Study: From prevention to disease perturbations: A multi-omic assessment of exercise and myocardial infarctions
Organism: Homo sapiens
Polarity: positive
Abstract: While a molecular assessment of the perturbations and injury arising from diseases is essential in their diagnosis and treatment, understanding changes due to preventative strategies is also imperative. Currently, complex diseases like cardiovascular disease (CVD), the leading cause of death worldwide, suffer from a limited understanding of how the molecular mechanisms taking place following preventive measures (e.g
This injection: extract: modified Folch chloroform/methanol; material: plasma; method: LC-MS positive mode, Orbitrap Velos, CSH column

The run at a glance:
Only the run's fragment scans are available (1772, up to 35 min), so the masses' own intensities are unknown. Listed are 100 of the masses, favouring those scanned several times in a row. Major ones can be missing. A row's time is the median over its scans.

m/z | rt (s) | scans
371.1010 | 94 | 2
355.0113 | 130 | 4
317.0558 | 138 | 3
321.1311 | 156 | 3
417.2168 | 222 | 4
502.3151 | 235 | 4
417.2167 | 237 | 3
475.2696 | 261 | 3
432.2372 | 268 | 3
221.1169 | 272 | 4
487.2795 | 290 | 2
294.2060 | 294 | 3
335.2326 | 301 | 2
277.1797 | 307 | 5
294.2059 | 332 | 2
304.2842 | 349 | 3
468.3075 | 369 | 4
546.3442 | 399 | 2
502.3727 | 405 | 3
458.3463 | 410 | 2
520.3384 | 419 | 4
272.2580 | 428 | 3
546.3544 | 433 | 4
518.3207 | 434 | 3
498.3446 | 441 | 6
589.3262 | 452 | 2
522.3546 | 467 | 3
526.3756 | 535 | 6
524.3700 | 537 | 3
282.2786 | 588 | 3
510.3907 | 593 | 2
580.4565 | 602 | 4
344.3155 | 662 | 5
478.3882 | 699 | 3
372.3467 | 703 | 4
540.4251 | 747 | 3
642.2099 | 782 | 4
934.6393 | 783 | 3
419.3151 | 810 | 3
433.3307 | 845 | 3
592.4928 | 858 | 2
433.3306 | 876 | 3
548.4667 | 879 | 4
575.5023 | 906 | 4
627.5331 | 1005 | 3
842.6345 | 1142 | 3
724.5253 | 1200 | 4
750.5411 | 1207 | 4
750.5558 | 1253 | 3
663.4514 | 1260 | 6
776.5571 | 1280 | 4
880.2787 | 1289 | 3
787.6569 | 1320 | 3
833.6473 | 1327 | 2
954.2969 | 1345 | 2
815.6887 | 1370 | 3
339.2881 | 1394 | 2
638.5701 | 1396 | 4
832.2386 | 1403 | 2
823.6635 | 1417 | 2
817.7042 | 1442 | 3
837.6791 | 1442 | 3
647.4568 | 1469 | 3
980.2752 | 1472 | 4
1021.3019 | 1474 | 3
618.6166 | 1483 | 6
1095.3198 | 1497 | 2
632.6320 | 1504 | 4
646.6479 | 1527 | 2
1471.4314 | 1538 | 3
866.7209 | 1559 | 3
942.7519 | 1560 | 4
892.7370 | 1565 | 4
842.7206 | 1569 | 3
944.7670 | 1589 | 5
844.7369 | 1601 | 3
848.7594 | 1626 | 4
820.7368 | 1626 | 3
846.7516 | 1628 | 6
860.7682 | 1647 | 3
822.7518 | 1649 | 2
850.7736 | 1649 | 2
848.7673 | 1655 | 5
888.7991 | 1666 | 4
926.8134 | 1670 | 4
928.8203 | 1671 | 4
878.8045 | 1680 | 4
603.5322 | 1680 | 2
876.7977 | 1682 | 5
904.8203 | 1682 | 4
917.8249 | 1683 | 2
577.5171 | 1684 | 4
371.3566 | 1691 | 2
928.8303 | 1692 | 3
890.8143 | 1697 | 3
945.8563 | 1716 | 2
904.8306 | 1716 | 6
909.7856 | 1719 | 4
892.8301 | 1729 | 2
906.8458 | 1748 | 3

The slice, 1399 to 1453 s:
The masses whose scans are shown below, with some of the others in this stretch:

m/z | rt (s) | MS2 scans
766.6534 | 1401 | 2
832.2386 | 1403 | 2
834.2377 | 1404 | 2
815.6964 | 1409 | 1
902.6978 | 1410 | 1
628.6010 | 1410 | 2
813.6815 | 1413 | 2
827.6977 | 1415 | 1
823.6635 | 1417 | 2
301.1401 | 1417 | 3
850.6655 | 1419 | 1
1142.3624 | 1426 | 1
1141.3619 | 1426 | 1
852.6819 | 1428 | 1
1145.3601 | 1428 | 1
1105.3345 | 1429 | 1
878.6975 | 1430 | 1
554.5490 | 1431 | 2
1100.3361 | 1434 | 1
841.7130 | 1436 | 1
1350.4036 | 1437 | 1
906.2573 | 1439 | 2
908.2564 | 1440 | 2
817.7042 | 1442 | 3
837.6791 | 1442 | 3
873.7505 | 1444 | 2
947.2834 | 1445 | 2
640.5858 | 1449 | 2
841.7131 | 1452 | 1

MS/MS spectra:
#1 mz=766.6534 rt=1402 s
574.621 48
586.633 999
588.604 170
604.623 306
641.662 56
The ion is C46H88NO7+. This scan alone may not settle the call.

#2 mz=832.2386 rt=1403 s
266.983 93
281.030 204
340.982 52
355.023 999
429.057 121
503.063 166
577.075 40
Likely siloxane background ion. This scan alone may not settle the call.

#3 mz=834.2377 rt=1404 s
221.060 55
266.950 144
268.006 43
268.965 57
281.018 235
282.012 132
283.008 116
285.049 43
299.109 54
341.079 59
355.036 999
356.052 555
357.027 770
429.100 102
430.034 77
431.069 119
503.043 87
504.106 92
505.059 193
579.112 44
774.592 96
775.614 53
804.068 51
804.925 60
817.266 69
Likely siloxane background ion. This scan alone may not settle the call.

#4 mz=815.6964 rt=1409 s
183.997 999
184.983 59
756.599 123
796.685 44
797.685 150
Ion formula probably C47H96N2O6P+. This scan alone may not settle the call. Some main peaks are unassigned, so the spectrum may be mixed.

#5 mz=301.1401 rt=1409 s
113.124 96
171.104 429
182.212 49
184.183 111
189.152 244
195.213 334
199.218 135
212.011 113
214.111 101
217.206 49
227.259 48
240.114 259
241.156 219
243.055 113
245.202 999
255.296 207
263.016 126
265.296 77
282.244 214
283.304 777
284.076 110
Ion formula probably C16H22NaO4+. This scan alone may not settle the call.

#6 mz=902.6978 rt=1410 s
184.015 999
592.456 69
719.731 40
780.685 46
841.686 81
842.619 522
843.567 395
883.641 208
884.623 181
Ion formula probably C52H98NNaO7P+. This ion alone may not settle the call.

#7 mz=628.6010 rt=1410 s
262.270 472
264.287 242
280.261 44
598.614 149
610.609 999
The ion is C42H78NO2+. This scan alone may not settle the call. Some main peaks are unassigned, so the spectrum may be mixed.

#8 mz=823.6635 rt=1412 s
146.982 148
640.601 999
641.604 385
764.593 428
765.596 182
C46H93N2NaO6P+; most likely C46H93N2O6P as [M+Na]+. No structure assigned. Likely class: Sphingolipids.
Peak formulas, by exact mass:
- 146.982 C2H5NaO4P+
- 764.593 C43H84NNaO6P+ (loss of C3H9N)

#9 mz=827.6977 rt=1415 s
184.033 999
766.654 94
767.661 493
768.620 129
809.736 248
Ion formula probably C48H96N2O6P+. This scan alone may not settle the call. Some main peaks are unassigned, so the spectrum may be mixed.

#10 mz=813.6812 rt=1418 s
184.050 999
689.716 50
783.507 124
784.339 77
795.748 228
C47H94N2O6P+; most likely C47H93N2O6P as [M+H]+. No structure assigned. This scan alone may not settle the call.

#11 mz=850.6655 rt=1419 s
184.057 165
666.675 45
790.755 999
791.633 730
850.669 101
The ion is C50H93NO7P+. This scan alone may not settle the call. Some main peaks are unassigned, so the spectrum may be mixed.

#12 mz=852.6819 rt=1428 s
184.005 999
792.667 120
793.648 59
Ion formula probably C50H95NO7P+. This scan alone may not settle the call.

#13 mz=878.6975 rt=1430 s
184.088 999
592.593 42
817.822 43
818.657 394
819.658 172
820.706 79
Tentatively the lipid PC O-44:5 (C52H96NO7P, [M+H]+). This scan alone may not settle the call.
Peak formulas, by exact mass:
- 818.657 C50H91O6P+•

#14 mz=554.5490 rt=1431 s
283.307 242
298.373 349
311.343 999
Ion formula probably C35H72NO3+. This scan alone may not settle the call.

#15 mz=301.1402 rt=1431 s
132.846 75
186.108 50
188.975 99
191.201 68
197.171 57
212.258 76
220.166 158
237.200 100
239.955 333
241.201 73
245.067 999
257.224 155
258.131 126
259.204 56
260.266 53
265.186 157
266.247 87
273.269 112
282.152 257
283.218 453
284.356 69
Ion formula probably C16H22NaO4+. This scan alone may not settle the call.

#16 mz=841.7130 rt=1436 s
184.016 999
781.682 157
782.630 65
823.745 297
Probably SM 44:2;O2, C49H97N2O6P, as [M+H]+. This scan alone may not settle the call.
Peak formulas, by exact mass:
- 184.016 C7H7NO3P+
- 781.682 C48H94O5P+ (loss of CH4N2O)

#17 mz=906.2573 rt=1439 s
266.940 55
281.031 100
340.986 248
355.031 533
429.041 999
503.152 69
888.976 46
Likely siloxane background ion. This scan alone may not settle the call.

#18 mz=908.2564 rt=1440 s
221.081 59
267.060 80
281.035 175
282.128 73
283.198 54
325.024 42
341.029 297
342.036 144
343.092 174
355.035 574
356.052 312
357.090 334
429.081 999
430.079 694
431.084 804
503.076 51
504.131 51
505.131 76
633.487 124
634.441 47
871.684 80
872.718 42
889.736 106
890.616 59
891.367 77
Likely siloxane background ion. This scan alone may not settle the call.

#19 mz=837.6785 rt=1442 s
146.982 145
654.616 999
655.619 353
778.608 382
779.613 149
The ion is C47H95N2NaO6P+. Likely class: Sphingolipids.
Peak formulas, by exact mass:
- 146.982 C2H5NaO4P+
- 778.608 C44H86NNaO6P+ (loss of C3H9N)

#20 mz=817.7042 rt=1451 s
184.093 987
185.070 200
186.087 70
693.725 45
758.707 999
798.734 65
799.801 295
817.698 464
Ion formula probably C47H96N2O6P+. What was isolated is the M+2 isotope of that ion.

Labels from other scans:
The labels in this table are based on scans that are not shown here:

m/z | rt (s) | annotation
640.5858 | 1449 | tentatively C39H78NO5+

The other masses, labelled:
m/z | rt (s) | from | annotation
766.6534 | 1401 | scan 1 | probably C46H88NO7+
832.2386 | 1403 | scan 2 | probably a siloxane background ion
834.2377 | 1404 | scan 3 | probably a siloxane background ion
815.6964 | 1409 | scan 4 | tentatively C47H96N2O6P+ (the spectrum may be mixed)
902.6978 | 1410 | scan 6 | tentatively C52H98NNaO7P+
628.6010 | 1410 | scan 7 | probably C42H78NO2+ (the spectrum may be mixed)
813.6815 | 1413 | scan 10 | probably C47H93N2O6P [M+H]+
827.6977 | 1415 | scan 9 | tentatively C48H96N2O6P+ (the spectrum may be mixed)
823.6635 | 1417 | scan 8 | probably C46H93N2O6P [M+Na]+
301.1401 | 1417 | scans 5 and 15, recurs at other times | tentatively C16H22NaO4+ (perhaps background, or a peak's tail)
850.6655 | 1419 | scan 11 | probably C50H93NO7P+ (the spectrum may be mixed)
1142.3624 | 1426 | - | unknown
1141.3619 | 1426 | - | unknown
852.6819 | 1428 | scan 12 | tentatively C50H95NO7P+
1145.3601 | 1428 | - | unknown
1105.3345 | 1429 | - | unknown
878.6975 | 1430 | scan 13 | tentatively PC O-44:5, C52H96NO7P [M+H]+
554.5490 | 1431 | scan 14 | tentatively C35H72NO3+
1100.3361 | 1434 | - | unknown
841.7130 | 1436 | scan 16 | likely SM 44:2;O2, C49H97N2O6P [M+H]+
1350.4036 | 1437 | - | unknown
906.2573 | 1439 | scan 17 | probably a siloxane background ion
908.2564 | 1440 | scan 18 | probably a siloxane background ion
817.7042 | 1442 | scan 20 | perhaps an isotope peak of C47H96N2O6P+
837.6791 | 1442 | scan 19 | C47H95N2NaO6P+
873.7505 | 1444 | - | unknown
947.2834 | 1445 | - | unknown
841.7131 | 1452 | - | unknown